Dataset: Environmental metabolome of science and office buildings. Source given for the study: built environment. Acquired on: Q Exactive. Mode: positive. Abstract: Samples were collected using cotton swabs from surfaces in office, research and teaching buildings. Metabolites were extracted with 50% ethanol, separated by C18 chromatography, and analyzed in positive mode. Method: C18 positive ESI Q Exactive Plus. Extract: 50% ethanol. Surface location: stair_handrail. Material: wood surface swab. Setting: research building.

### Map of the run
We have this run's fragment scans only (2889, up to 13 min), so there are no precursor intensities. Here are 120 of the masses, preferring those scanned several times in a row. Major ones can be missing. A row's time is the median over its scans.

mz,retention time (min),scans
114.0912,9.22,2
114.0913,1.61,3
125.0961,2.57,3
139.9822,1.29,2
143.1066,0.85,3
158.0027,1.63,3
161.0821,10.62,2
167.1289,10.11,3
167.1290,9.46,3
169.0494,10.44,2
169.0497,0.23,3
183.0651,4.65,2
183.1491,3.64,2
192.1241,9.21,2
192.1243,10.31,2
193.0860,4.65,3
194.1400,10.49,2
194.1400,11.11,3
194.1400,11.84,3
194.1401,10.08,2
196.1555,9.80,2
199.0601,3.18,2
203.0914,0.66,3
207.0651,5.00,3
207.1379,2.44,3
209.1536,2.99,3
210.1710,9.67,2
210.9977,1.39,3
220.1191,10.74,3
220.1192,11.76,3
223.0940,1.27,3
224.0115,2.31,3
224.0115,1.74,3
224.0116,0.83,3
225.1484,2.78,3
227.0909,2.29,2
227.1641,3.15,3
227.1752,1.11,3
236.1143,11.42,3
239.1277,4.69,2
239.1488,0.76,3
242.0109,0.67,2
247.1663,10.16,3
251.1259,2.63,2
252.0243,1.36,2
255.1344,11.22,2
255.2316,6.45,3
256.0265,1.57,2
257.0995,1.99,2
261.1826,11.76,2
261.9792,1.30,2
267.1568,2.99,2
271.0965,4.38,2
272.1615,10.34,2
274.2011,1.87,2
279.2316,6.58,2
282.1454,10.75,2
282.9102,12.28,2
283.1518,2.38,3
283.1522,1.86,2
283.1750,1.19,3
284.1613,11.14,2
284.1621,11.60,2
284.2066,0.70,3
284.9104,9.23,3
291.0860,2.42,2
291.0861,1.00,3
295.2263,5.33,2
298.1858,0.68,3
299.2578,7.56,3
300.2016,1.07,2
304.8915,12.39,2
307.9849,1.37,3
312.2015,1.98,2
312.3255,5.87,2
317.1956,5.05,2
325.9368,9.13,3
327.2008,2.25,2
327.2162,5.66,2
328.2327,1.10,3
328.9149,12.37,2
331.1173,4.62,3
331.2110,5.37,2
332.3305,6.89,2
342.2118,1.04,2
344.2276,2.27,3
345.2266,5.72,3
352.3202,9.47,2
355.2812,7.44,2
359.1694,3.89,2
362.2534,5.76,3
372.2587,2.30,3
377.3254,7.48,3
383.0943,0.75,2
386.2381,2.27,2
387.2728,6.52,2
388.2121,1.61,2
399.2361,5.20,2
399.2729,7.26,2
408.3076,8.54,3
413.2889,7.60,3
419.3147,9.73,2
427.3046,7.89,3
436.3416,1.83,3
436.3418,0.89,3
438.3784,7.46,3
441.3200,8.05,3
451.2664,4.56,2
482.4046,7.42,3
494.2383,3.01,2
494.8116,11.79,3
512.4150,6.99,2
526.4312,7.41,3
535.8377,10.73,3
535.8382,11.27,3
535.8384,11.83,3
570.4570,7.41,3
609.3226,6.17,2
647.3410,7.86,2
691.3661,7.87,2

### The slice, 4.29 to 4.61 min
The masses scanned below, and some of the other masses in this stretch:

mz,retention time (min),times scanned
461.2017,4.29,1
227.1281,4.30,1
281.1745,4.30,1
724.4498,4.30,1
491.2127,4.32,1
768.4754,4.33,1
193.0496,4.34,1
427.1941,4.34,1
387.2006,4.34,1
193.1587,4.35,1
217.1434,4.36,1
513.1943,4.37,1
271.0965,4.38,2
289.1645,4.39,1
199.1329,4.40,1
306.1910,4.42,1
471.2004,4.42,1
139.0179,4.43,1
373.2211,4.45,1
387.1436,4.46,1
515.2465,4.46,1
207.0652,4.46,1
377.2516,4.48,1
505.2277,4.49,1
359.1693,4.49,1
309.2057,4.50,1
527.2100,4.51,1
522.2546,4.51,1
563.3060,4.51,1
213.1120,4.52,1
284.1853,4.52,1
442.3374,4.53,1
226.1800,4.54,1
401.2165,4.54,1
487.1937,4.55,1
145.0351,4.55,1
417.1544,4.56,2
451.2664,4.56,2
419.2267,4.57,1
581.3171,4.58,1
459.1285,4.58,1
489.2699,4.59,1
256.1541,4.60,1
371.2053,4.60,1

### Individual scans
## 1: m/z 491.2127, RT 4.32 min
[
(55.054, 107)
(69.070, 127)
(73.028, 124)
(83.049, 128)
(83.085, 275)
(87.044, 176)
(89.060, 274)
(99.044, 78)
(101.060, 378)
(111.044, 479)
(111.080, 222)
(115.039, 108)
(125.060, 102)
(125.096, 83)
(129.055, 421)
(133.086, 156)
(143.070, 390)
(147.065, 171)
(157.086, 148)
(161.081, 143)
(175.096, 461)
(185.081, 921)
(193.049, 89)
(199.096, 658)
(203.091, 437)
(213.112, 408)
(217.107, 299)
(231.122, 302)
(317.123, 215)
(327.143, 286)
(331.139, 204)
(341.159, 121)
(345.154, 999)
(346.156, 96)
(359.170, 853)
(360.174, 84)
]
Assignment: Reads as magnesium adduct ion (MgC16H39N2O11S+). Confidence 0.51.

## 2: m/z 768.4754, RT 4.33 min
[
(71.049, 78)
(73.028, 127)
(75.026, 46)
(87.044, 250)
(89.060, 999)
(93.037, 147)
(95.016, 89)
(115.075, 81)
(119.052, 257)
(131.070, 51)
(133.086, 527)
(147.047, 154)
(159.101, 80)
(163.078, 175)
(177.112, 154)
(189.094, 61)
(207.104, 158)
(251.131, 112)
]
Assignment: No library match. No confident formula. Small ions: 159.101 C8H15O3+, 133.086 C6H13O3+, 131.070 C6H11O3+, 115.075 C6H11O2+, 89.060 C4H9O2+, 87.044 C4H7O2+, 73.028 C3H5O2+, 71.049 C4H7O+.

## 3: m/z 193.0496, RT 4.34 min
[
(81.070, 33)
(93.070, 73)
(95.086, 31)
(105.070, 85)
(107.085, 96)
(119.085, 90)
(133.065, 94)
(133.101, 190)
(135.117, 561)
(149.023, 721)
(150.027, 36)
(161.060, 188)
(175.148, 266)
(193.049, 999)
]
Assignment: The ion is C10H9O4+.

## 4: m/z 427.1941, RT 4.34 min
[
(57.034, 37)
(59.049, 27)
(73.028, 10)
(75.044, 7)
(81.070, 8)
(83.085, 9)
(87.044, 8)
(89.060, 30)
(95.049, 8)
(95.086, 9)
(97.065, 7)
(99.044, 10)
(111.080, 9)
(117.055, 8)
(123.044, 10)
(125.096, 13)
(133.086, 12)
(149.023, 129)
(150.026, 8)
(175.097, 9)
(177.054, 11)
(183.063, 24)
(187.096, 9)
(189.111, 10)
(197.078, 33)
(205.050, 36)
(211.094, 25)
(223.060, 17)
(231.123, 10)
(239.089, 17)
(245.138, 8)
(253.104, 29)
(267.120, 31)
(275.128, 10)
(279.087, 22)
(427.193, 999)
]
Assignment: Tentative composition C19H32NaO9+.
Assigned peaks:
m/z 57.034 C3H5O+
m/z 59.049 C3H7O+
m/z 73.028 C3H5O2+
m/z 75.044 C3H7O2+
m/z 81.070 C6H9+
m/z 83.085 C6H11+
m/z 87.044 C4H7O2+
m/z 89.060 C4H9O2+
m/z 95.049 C6H7O+
m/z 95.086 C7H11+
m/z 97.065 C6H9O+
m/z 99.044 C5H7O2+
m/z 111.080 C7H11O+
m/z 117.055 C5H9O3+
m/z 123.044 C7H7O2+
m/z 125.096 C8H13O+
m/z 133.086 C6H13O3+
m/z 149.023 C8H5O3+
m/z 175.097 C8H15O4+
m/z 177.054 C10H9O3+
m/z 183.063 C7H12NaO4+
m/z 187.096 C9H15O4+
m/z 189.111 C9H17O4+
m/z 197.078 C8H14NaO4+
m/z 205.050 C11H9O4+
m/z 211.094 C9H16NaO4+
m/z 223.060 C11H11O5+
m/z 231.123 C11H19O5+ (loss of C8H13NaO4)
m/z 239.089 C10H16NaO5+ (loss of C9H16O4)
m/z 245.138 C12H21O5+ (loss of C7H11NaO4)
m/z 253.104 C11H18NaO5+ (loss of C8H14O4)
m/z 267.120 C12H20NaO5+ (loss of C7H12O4)
m/z 275.128 C16H19O4+
m/z 427.193 precursor

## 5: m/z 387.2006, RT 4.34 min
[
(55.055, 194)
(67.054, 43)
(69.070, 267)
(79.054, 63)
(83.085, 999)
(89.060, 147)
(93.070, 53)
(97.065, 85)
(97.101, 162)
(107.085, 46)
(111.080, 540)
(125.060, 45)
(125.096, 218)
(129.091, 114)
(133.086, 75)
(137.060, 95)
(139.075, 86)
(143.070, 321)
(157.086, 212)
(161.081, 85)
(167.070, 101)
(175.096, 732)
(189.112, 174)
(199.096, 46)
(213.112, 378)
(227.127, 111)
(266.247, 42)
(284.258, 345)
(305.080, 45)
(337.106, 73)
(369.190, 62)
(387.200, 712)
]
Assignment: Tentative composition C19H31O8+. Confidence 0.88.
Assigned peaks:
m/z 55.055 C4H7+
m/z 67.054 C5H7+
m/z 69.070 C5H9+
m/z 79.054 C6H7+
m/z 83.085 C6H11+
m/z 89.060 C4H9O2+
m/z 93.070 C7H9+
m/z 97.065 C6H9O+
m/z 97.101 C7H13+
m/z 107.085 C8H11+
m/z 111.080 C7H11O+
m/z 125.060 C7H9O2+
m/z 125.096 C8H13O+
m/z 129.091 C7H13O2+
m/z 133.086 C6H13O3+
m/z 137.060 C8H9O2+
m/z 139.075 C8H11O2+
m/z 143.070 C7H11O3+
m/z 157.086 C8H13O3+
m/z 161.081 C7H13O4+
m/z 167.070 C9H11O3+
m/z 175.096 C8H15O4+
m/z 189.112 C9H17O4+ (loss of C10H14O4)
m/z 199.096 C10H15O4+ (loss of C9H16O4)
m/z 213.112 C11H17O4+ (loss of C8H14O4)
m/z 227.127 C12H19O4+ (loss of C7H12O4)
m/z 369.190 C19H29O7+ (loss of H2O)
m/z 387.200 precursor

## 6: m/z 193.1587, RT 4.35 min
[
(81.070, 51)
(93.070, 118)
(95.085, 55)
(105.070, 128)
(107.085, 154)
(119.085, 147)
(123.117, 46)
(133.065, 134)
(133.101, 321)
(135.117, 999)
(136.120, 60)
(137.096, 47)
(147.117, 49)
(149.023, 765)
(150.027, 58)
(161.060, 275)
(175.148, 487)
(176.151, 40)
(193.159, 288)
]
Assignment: Likely formula C13H20O ([M+H]+, ion C13H21O+). Confidence 0.76.
Candidates for C13H20O [M+H]+, with the chance of each:
beta-ionone, CC(=O)C=CC1=C(C)CCCC1(C)C (0.43)
something else (0.57)
Assigned peaks:
m/z 81.070 C6H9+ (loss of C7H12O)
m/z 93.070 C7H9+ (loss of C6H12O)
m/z 95.085 C7H11+ (loss of C6H10O)
m/z 105.070 C8H9+ (loss of C5H12O)
m/z 107.085 C8H11+ (loss of C5H10O)
m/z 119.085 C9H11+ (loss of C4H10O)
m/z 123.117 C9H15+ (loss of C4H6O)
m/z 133.101 C10H13+ (loss of C3H8O)
m/z 135.117 C10H15+ (loss of C3H6O)
m/z 137.096 C9H13O+ (loss of C4H8)
m/z 147.117 C11H15+ (loss of C2H6O)
m/z 175.148 C13H19+ (loss of H2O)
m/z 193.159 precursor

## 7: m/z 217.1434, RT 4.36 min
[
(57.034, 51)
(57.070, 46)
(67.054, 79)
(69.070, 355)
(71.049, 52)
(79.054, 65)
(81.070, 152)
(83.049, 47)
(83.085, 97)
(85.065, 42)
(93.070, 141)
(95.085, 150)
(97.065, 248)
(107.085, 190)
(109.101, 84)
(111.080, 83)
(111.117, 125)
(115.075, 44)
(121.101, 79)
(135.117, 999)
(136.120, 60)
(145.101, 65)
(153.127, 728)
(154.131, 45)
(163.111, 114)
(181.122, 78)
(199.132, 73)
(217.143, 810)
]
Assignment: Likely Undecanedioic acid, O=C(O)CCCCCCCCCC(=O)O (C11H20O4, [M+H]+). Confidence 0.87.
Candidates for C11H20O4 [M+H]+, with the chance of each:
Undecanedioic acid, O=C(O)CCCCCCCCCC(=O)O (0.87)
something else (0.13)
Assigned peaks:
m/z 57.034 C3H5O+ (loss of C8H16O3)
m/z 57.070 C4H9+ (loss of C7H12O4)
m/z 67.054 C5H7+ (loss of C6H14O4)
m/z 69.070 C5H9+ (loss of C6H12O4)
m/z 71.049 C4H7O+ (loss of C7H14O3)
m/z 79.054 C6H7+
m/z 81.070 C6H9+ (loss of C5H12O4)
m/z 83.049 C5H7O+ (loss of C6H14O3)
m/z 83.085 C6H11+ (loss of C5H10O4)
m/z 85.065 C5H9O+ (loss of C6H12O3)
m/z 93.070 C7H9+
m/z 95.085 C7H11+ (loss of C4H10O4)
m/z 97.065 C6H9O+ (loss of C5H12O3)
m/z 107.085 C8H11+
m/z 109.101 C8H13+ (loss of C3H8O4)
m/z 111.080 C7H11O+ (loss of C4H10O3)
m/z 111.117 C8H15+ (loss of C3H6O4)
m/z 115.075 C6H11O2+ from *CCCCCC(=O)O
m/z 121.101 C9H13+
m/z 135.117 C10H15+
m/z 145.101 C11H13+
m/z 153.127 C10H17O+ (loss of CH2O2 + H2O)
m/z 163.111 C11H15O+ (loss of 3 H2O)
m/z 181.122 C11H17O2+ (loss of 2 H2O)
m/z 199.132 C11H19O3+ (loss of H2O)
m/z 217.143 precursor

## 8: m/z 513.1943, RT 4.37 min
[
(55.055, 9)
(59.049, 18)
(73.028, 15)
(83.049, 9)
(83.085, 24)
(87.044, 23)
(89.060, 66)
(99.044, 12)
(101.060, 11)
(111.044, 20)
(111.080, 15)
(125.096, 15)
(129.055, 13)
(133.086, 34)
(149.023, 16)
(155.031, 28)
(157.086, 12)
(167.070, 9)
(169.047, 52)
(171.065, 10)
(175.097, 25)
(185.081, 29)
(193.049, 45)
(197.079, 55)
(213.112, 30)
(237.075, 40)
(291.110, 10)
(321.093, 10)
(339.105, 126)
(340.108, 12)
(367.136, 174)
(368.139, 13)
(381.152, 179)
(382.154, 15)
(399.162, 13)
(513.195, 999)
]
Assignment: Likely formula C22H34O12 ([M+Na]+, ion C22H34NaO12+). This scan alone may not settle the call. Confidence 0.78.
Assigned peaks:
m/z 55.055 C4H7+
m/z 59.049 C3H7O+
m/z 73.028 C3H5O2+
m/z 83.049 C5H7O+
m/z 83.085 C6H11+
m/z 87.044 C4H7O2+
m/z 89.060 C4H9O2+
m/z 99.044 C5H7O2+
m/z 101.060 C5H9O2+
m/z 111.044 C6H7O2+
m/z 111.080 C7H11O+
m/z 125.096 C8H13O+
m/z 129.055 C6H9O3+
m/z 133.086 C6H13O3+
m/z 149.023 C8H5O3+
m/z 155.031 C5H8NaO4+
m/z 157.086 C8H13O3+
m/z 167.070 C9H11O3+
m/z 169.047 C6H10NaO4+
m/z 171.065 C8H11O4+
m/z 175.097 C8H15O4+
m/z 185.081 C9H13O4+
m/z 193.049 C10H9O4+
m/z 197.079 C8H14NaO4+
m/z 213.112 C11H17O4+
m/z 237.075 C12H13O5+
m/z 321.093 C14H18NaO7+ (loss of C8H16O5)
m/z 339.105 C14H20NaO8+ (loss of C8H14O4)
m/z 367.136 C16H24NaO8+ (loss of C6H10O4)
m/z 381.152 C17H26NaO8+ (loss of C5H8O4)
m/z 399.162 C17H28NaO9+ (loss of C5H6O3)
m/z 513.195 precursor

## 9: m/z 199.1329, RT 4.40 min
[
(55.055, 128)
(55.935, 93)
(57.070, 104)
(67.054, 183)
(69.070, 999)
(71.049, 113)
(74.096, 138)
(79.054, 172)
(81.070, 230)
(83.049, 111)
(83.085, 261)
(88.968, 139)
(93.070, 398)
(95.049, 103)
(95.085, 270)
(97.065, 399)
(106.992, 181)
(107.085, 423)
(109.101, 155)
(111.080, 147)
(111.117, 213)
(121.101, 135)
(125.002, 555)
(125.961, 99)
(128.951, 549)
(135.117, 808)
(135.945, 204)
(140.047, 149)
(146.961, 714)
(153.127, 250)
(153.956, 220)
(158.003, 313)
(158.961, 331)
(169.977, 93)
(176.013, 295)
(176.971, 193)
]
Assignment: Elutes with scan 7, and the two masses fit one molecule, C11H20O4, as [M+H]+ there and [M+H-H2O]+ here. [M+H-H2O]+ of C11H20O4; best candidate, uncertain: Undecanedioic acid, O=C(O)CCCCCCCCCC(=O)O. Another ion of the same compound would help confirm this. Confidence 0.51.
Assigned peaks:
m/z 55.055 C4H7+ (loss of C7H12O3)
m/z 57.070 C4H9+ (loss of C7H10O3)
m/z 67.054 C5H7+ (loss of C6H12O3)
m/z 69.070 C5H9+ (loss of C6H10O3)
m/z 71.049 C4H7O+ (loss of C7H12O2)
m/z 79.054 C6H7+ (loss of C5H12O3)
m/z 81.070 C6H9+ (loss of C5H10O3)
m/z 83.049 C5H7O+ (loss of C6H12O2)
m/z 83.085 C6H11+ (loss of C5H8O3)
m/z 93.070 C7H9+ (loss of C4H10O3)
m/z 95.049 C6H7O+ (loss of C5H12O2)
m/z 95.085 C7H11+ (loss of C4H8O3)
m/z 97.065 C6H9O+ (loss of C5H10O2)
m/z 107.085 C8H11+ (loss of C3H8O3)
m/z 109.101 C8H13+ (loss of C3H6O3)
m/z 111.080 C7H11O+ (loss of C4H8O2)
m/z 111.117 C8H15+ (loss of C3H4O3)
m/z 121.101 C9H13+ (loss of C2H6O3)
m/z 135.117 C10H15+ (loss of CH2O2 + H2O)
m/z 153.127 C10H17O+ (loss of CH2O2)

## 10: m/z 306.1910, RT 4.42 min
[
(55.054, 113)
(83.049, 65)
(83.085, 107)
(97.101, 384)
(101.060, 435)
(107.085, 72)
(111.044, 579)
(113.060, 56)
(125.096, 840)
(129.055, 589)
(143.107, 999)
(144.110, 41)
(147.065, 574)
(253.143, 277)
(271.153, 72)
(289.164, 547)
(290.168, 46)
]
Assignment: Tentatively Mono(2-ethyl-5-carboxypentyl) adipate, CCC(CCCC(=O)O)COC(=O)CCCCC(=O)O or a related isomer (C14H24O6, [M+NH4]+). Confidence 0.51.
Candidates for C14H24O6 [M+NH4]+, with the chance of each:
Mono(2-ethyl-5-carboxypentyl) adipate, CCC(CCCC(=O)O)COC(=O)CCCCC(=O)O (0.11)
2-hydroxy-2-(4-hydroxyheptyl)-1,3-dioxonane-4,9-dione, CCCC(O)CCCC1(O)OC(=O)CCCCC(=O)O1 (0.04)
something else (0.85)
Assigned peaks:
m/z 55.054 C4H7+
m/z 83.049 C5H7O+
m/z 83.085 C6H11+
m/z 97.101 C7H13+
m/z 101.060 C5H9O2+
m/z 107.085 C8H11+
m/z 111.044 C6H7O2+
m/z 113.060 C6H9O2+ (loss of C8H19NO4)
m/z 125.096 C8H13O+ (loss of C6H15NO5)
m/z 129.055 C6H9O3+ (loss of C8H19NO3)
m/z 143.107 C8H15O2+ (loss of C6H13NO4)
m/z 147.065 C6H11O4+ (loss of C8H17NO2)
m/z 253.143 C14H21O4+ (loss of 2 H2O + NH3)
m/z 271.153 C14H23O5+ (loss of H2O + NH3)
m/z 289.164 C14H25O6+ (loss of NH3)

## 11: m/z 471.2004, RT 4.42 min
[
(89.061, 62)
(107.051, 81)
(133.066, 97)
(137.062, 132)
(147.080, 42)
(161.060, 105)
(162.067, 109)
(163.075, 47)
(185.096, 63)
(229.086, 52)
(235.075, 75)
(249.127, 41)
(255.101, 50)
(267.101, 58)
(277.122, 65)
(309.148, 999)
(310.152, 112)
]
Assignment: Tentative composition C26H31O8+. Confidence 0.75.
Assigned peaks:
m/z 147.080 C10H11O+
m/z 161.060 C10H9O2+
m/z 162.067 C10H10O2+•
m/z 163.075 C10H11O2+
m/z 185.096 C13H13O+
m/z 229.086 C14H13O3+
m/z 235.075 C16H11O2+
m/z 249.127 C18H17O+
m/z 255.101 C16H15O3+
m/z 267.101 C17H15O3+
m/z 277.122 C19H17O2+ (loss of C7H14O6)
m/z 309.148 C20H21O3+ (loss of C6H10O5)

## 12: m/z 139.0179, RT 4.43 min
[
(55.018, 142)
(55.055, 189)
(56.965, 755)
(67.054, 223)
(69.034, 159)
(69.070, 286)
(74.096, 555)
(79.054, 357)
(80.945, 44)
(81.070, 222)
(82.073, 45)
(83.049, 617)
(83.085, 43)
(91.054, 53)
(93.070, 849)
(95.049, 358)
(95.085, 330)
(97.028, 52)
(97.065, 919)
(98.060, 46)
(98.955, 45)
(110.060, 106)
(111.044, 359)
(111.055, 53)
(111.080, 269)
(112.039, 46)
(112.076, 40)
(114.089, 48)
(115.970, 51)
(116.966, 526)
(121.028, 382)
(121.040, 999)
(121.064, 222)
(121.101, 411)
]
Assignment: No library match. No confident formula. Small ions: 55.055 C4H7+.

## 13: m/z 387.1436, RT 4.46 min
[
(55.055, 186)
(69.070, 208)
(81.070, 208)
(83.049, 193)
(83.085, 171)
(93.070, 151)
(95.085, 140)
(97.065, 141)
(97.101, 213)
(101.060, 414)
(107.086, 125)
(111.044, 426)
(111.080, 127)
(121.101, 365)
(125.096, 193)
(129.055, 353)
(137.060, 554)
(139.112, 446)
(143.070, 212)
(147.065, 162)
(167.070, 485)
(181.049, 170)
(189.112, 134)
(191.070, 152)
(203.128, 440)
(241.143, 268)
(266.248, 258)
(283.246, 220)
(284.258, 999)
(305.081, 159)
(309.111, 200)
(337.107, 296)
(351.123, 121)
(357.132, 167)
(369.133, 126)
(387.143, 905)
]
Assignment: Likely formula C21H22O7 ([M+H]+, ion C21H23O7+). Confidence 0.82.
Assigned peaks:
m/z 55.055 C4H7+
m/z 69.070 C5H9+
m/z 81.070 C6H9+
m/z 83.049 C5H7O+
m/z 83.085 C6H11+
m/z 93.070 C7H9+
m/z 95.085 C7H11+
m/z 97.065 C6H9O+
m/z 97.101 C7H13+
m/z 101.060 C5H9O2+
m/z 107.086 C8H11+
m/z 111.044 C6H7O2+
m/z 111.080 C7H11O+
m/z 121.101 C9H13+
m/z 125.096 C8H13O+
m/z 129.055 C6H9O3+
m/z 137.060 C8H9O2+
m/z 139.112 C9H15O+
m/z 143.070 C7H11O3+
m/z 147.065 C6H11O4+
m/z 167.070 C9H11O3+
m/z 181.049 C9H9O4+
m/z 189.112 C9H17O4+ (loss of C12H6O3)
m/z 191.070 C11H11O3+ (loss of C10H12O4)
m/z 305.081 C19H13O4+
m/z 309.111 C19H17O4+ (loss of C2H6O3)
m/z 337.107 C20H17O5+
m/z 351.123 C21H19O5+ (loss of 2 H2O)
m/z 357.132 C20H21O6+ (loss of CH2O)
m/z 369.133 C21H21O6+ (loss of H2O)
m/z 387.143 precursor

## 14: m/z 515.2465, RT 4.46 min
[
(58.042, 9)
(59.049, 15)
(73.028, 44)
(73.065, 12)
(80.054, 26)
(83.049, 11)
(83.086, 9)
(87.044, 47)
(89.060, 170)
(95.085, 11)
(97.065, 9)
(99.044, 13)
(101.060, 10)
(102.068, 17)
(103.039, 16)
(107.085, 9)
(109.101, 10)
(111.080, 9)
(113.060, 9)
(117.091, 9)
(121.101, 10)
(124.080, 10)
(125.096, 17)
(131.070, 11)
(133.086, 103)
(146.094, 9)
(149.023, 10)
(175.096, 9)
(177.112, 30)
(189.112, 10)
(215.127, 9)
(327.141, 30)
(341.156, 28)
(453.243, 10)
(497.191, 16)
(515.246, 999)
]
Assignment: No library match. No confident formula. Small ions: 133.086 C6H13O3+, 131.070 C6H11O3+, 125.096 C8H13O+, 121.101 C9H13+, 117.091 C6H13O2+, 113.060 C6H9O2+, 111.080 C7H11O+, 109.101 C8H13+, 107.085 C8H11+, 103.039 C4H7O3+, 101.060 C5H9O2+, 99.044 C5H7O2+, 97.065 C6H9O+, 95.085 C7H11+, 89.060 C4H9O2+, 87.044 C4H7O2+, 83.086 C6H11+, 83.049 C5H7O+, 73.065 C4H9O+, 73.028 C3H5O2+, 59.049 C3H7O+.

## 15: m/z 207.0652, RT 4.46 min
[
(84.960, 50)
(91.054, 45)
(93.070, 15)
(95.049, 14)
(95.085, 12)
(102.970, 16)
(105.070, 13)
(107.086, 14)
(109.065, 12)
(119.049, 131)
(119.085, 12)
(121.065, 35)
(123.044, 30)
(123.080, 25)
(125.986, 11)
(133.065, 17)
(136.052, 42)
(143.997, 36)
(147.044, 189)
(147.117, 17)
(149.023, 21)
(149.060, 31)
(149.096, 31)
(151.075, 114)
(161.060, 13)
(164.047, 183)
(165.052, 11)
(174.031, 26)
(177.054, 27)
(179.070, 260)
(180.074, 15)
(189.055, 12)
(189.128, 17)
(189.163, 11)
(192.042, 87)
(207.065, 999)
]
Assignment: The ion is C11H11O4+. Confidence 1.00.
Assigned peaks:
m/z 91.054 C7H7+ (loss of C4H4O4)
m/z 93.070 C7H9+ (loss of C4H2O4)
m/z 95.049 C6H7O+ (loss of C5H4O3)
m/z 105.070 C8H9+ (loss of C3H2O4)
m/z 107.086 C8H11+ (loss of C3O4)
m/z 109.065 C7H9O+ (loss of C4H2O3)
m/z 119.049 C8H7O+ (loss of C3H4O3)
m/z 119.085 C9H11+ (loss of C2O4)
m/z 121.065 C8H9O+ (loss of C3H2O3)
m/z 123.044 C7H7O2+ (loss of C4H4O2)
m/z 123.080 C8H11O+ (loss of C3O3)
m/z 133.065 C9H9O+ (loss of C2H2O3)
m/z 136.052 C8H8O2+•
m/z 147.044 C9H7O2+ (loss of C2H4O2)
m/z 149.023 C8H5O3+ (loss of C3H6O)
m/z 149.060 C9H9O2+ (loss of C2H2O2)
m/z 151.075 C9H11O2+ (loss of C2O2)
m/z 161.060 C10H9O2+ (loss of CH2O2)
m/z 164.047 C9H8O3+•
m/z 177.054 C10H9O3+ (loss of CH2O)
m/z 179.070 C10H11O3+ (loss of CO)
m/z 189.055 C11H9O3+ (loss of H2O)
m/z 192.042 C10H8O4+•
m/z 207.065 precursor

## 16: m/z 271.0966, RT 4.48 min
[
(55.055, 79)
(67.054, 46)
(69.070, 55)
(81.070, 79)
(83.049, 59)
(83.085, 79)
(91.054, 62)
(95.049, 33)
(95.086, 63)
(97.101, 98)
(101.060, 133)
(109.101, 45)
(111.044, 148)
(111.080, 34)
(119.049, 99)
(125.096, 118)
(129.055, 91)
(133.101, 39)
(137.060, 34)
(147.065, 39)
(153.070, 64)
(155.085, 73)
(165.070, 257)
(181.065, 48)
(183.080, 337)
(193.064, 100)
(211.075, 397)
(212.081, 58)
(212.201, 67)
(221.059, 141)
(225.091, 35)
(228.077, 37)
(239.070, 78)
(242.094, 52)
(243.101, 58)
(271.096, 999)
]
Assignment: The ion is C16H15O4+. Confidence 1.00.
Assigned peaks:
m/z 55.055 C4H7+
m/z 67.054 C5H7+
m/z 69.070 C5H9+
m/z 81.070 C6H9+ (loss of C10H6O4)
m/z 83.049 C5H7O+ (loss of C11H8O3)
m/z 91.054 C7H7+ (loss of C9H8O4)
m/z 95.049 C6H7O+ (loss of C10H8O3)
m/z 101.060 C5H9O2+ (loss of C11H6O2)
m/z 111.044 C6H7O2+ (loss of C10H8O2)
m/z 119.049 C8H7O+ (loss of C8H8O3)
m/z 129.055 C6H9O3+ (loss of C10H6O)
m/z 137.060 C8H9O2+ (loss of C8H6O2)
m/z 153.070 C12H9+ (loss of C4H6O4)
m/z 155.085 C12H11+ (loss of C4H4O4)
m/z 165.070 C13H9+ (loss of C3H6O4)
m/z 181.065 C13H9O+ (loss of C3H6O3)
m/z 183.080 C13H11O+ (loss of C3H4O3)
m/z 193.064 C14H9O+ (loss of C2H6O3)
m/z 211.075 C14H11O2+ (loss of C2H4O2)
m/z 221.059 C15H9O2+
m/z 225.091 C15H13O2+ (loss of CH2O2)
m/z 239.070 C15H11O3+ (loss of CH4O)
m/z 242.094 C15H14O3+•
m/z 243.101 C15H15O3+ (loss of CO)
m/z 271.096 precursor

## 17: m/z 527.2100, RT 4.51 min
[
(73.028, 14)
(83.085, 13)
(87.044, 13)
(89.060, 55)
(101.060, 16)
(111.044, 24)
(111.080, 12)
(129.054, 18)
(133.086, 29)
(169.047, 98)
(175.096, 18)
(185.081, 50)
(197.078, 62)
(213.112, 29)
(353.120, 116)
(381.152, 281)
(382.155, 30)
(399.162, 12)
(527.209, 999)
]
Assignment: Tentative composition C23H36NaO12+.
Assigned peaks:
m/z 73.028 C3H5O2+
m/z 83.085 C6H11+
m/z 87.044 C4H7O2+
m/z 89.060 C4H9O2+
m/z 101.060 C5H9O2+
m/z 111.044 C6H7O2+
m/z 111.080 C7H11O+
m/z 129.054 C6H9O3+
m/z 133.086 C6H13O3+
m/z 169.047 C6H10NaO4+
m/z 175.096 C8H15O4+
m/z 185.081 C9H13O4+
m/z 197.078 C8H14NaO4+
m/z 213.112 C11H17O4+
m/z 353.120 C15H22NaO8+ (loss of C8H14O4)
m/z 381.152 C17H26NaO8+ (loss of C6H10O4)
m/z 399.162 C17H28NaO9+ (loss of C6H8O3)
m/z 527.209 precursor

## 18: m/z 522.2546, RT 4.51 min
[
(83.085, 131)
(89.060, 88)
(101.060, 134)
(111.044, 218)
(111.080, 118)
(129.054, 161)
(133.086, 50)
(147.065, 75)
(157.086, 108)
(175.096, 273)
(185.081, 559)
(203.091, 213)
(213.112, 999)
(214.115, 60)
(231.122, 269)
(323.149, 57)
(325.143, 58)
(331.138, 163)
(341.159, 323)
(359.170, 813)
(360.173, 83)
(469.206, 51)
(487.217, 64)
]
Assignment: Tentative composition C23H40NO12+.
Assigned peaks:
m/z 83.085 C6H11+
m/z 89.060 C4H9O2+
m/z 101.060 C5H9O2+
m/z 111.044 C6H7O2+
m/z 111.080 C7H11O+
m/z 129.054 C6H9O3+
m/z 133.086 C6H13O3+
m/z 147.065 C6H11O4+
m/z 157.086 C8H13O3+
m/z 175.096 C8H15O4+
m/z 185.081 C9H13O4+
m/z 203.091 C9H15O5+
m/z 213.112 C11H17O4+
m/z 231.122 C11H19O5+
m/z 331.138 C15H23O8+ (loss of C8H17NO4)
m/z 341.159 C17H25O7+ (loss of C6H15NO5)
m/z 359.170 C17H27O8+ (loss of C6H13NO4)
m/z 469.206 C23H33O10+ (loss of 2 H2O + NH3)
m/z 487.217 C23H35O11+ (loss of H2O + NH3)

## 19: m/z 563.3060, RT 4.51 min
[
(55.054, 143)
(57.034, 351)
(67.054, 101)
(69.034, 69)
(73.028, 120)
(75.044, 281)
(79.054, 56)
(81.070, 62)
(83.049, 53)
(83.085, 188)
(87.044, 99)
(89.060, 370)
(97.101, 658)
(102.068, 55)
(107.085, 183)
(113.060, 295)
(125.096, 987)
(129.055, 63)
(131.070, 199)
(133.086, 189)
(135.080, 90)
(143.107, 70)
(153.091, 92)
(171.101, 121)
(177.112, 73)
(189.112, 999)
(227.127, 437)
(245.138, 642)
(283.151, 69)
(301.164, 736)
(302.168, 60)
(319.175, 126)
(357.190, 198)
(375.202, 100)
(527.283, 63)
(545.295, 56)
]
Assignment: Likely formula C27H46O12 ([M+H]+, ion C27H47O12+). Confidence 0.77.
Assigned peaks:
m/z 55.054 C4H7+
m/z 57.034 C3H5O+
m/z 67.054 C5H7+
m/z 69.034 C4H5O+
m/z 73.028 C3H5O2+
m/z 75.044 C3H7O2+
m/z 79.054 C6H7+
m/z 81.070 C6H9+
m/z 83.049 C5H7O+
m/z 83.085 C6H11+
m/z 87.044 C4H7O2+
m/z 89.060 C4H9O2+
m/z 97.101 C7H13+
m/z 107.085 C8H11+
m/z 113.060 C6H9O2+
m/z 125.096 C8H13O+
m/z 129.055 C6H9O3+
m/z 131.070 C6H11O3+
m/z 133.086 C6H13O3+
m/z 135.080 C9H11O+
m/z 143.107 C8H15O2+
m/z 153.091 C9H13O2+
m/z 171.101 C9H15O3+
m/z 177.112 C8H17O4+
m/z 189.112 C9H17O4+
m/z 227.127 C12H19O4+
m/z 245.138 C12H21O5+
m/z 301.164 C15H25O6+
m/z 319.175 C15H27O7+
m/z 357.190 C18H29O7+
m/z 375.202 C18H31O8+ (loss of C9H16O4)
m/z 527.283 C27H43O10+ (loss of 2 H2O)
m/z 545.295 C27H45O11+ (loss of H2O)

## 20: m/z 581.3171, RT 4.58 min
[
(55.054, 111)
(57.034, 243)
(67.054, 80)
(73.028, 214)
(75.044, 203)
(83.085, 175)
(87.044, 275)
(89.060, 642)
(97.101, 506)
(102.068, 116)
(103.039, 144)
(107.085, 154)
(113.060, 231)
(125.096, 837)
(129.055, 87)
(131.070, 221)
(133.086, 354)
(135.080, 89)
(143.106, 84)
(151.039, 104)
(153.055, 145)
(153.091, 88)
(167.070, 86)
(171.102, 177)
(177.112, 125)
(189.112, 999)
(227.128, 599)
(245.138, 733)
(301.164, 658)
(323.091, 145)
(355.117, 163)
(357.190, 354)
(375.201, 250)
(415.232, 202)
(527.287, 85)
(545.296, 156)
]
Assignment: Tentatively O=C(CCCCCCCC(=O)OCC(O)COC(=O)CCCCCCCC(=O)OCC(O)CO)OCC(O)CO or a related isomer (C27H48O13, [M+H]+). Confidence 0.51.
Candidates for C27H48O13 [M+H]+, with the chance of each:
O=C(CCCCCCCC(=O)OCC(O)COC(=O)CCCCCCCC(=O)OCC(O)CO)OCC(O)CO (0.14)
O=C(O)CCCCCCCC(=O)OCC(O)COCC(O)COCC(O)COC(=O)CCCCCCCC(=O)O (in silico) (0.05)
something else (0.81)
Assigned peaks:
m/z 55.054 C4H7+
m/z 57.034 C3H5O+
m/z 67.054 C5H7+
m/z 73.028 C3H5O2+
m/z 75.044 C3H7O2+
m/z 83.085 C6H11+
m/z 87.044 C4H7O2+
m/z 89.060 C4H9O2+
m/z 97.101 C7H13+
m/z 103.039 C4H7O3+
m/z 107.085 C8H11+
m/z 113.060 C6H9O2+
m/z 125.096 C8H13O+
m/z 129.055 C6H9O3+
m/z 131.070 C6H11O3+
m/z 133.086 C6H13O3+
m/z 135.080 C9H11O+
m/z 143.106 C8H15O2+
m/z 151.039 C8H7O3+
m/z 153.055 C8H9O3+
m/z 153.091 C9H13O2+
m/z 167.070 C9H11O3+
m/z 171.102 C9H15O3+
m/z 177.112 C8H17O4+
m/z 189.112 C9H17O4+
m/z 227.128 C12H19O4+
m/z 245.138 C12H21O5+
m/z 301.164 C15H25O6+
m/z 357.190 C18H29O7+
m/z 375.201 C18H31O8+
m/z 415.232 C21H35O8+ (loss of C6H14O5)
m/z 545.296 C27H45O11+ (loss of 2 H2O)

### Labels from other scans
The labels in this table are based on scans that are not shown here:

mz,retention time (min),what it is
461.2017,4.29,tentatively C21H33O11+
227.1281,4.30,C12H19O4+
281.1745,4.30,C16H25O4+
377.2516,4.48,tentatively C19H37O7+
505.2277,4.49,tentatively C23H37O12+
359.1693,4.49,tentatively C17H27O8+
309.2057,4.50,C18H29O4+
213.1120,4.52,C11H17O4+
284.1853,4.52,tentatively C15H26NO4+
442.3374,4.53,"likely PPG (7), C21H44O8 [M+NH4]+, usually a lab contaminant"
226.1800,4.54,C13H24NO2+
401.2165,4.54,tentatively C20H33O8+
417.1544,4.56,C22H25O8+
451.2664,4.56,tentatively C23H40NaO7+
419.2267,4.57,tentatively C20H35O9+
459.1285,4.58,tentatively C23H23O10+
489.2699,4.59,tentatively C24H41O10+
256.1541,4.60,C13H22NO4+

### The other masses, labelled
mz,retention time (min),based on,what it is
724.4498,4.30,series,"probably an ethoxylated polymer, one of a series 44.026 Da apart in neutral mass"
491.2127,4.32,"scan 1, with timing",probably [M+H]+ of the molecule that gives 513.1943 (C22H34O12)
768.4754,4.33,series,"probably an ethoxylated polymer, one of a series 44.026 Da apart in neutral mass"
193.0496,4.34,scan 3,probably C10H9O4+
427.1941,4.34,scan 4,tentatively C19H32NaO9+
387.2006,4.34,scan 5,tentatively C19H31O8+
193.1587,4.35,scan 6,probably C13H20O [M+H]+
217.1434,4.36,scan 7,"likely Undecanedioic acid, C11H20O4 [M+H]+"
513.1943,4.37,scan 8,probably C22H34O12 [M+Na]+
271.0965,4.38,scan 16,C16H15O4+
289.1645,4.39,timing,"probably [M+H]+ of the molecule that gives 306.1910 (tentatively Mono(2-ethyl-5-carboxypentyl) adipate or an isomer), usually a lab contaminant"
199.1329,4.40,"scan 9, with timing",probably [M+H-H2O]+ of the molecule that gives 217.1434 (likely Undecanedioic acid)
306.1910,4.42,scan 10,"tentatively Mono(2-ethyl-5-carboxypentyl) adipate or an isomer, C14H24O6 [M+NH4]+, usually a lab contaminant"
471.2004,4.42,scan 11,tentatively C26H31O8+
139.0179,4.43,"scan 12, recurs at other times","no label (perhaps background, or a peak's tail)"
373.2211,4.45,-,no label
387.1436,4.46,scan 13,probably C21H22O7 [M+H]+
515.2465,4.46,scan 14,no label
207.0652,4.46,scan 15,C11H11O4+
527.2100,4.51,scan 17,tentatively C23H36NaO12+
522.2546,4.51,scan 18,tentatively C23H40NO12+
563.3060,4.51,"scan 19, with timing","probably [M+H-H2O]+ of the molecule that gives 581.3171 (C27H48O13), usually a lab contaminant"
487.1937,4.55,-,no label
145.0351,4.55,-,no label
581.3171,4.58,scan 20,"tentatively O=C(CCCCCCCC(=O)OCC(O)COC(=O)CCCCCCCC(=O)OCC(O)CO)OCC(O)CO or an isomer, C27H48O13 [M+H]+, usually a lab contaminant"
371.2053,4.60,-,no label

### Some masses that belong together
- At 4.36 min, 2 masses probably come from one molecule, likely Undecanedioic acid (C11H20O4): 217.1434 [M+H]+ and 199.1329 [M+H-H2O]+.
- At 4.37 min, 2 masses probably come from one molecule, C22H34O12: 513.1943 [M+Na]+ and 491.2127 [M+H]+.
- At 4.42 min, 2 masses probably come from one molecule, tentatively Mono(2-ethyl-5-carboxypentyl) adipate or an isomer (C14H24O6), usually a lab contaminant: 306.1910 [M+NH4]+ and 289.1645 [M+H]+.
- At 4.58 min, 2 masses probably come from one molecule, tentatively O=C(CCCCCCCC(=O)OCC(O)COC(=O)CCCCCCCC(=O)OCC(O)CO)OCC(O)CO or an isomer (C27H48O13), usually a lab contaminant: 581.3171 [M+H]+ and 563.3060 [M+H-H2O]+.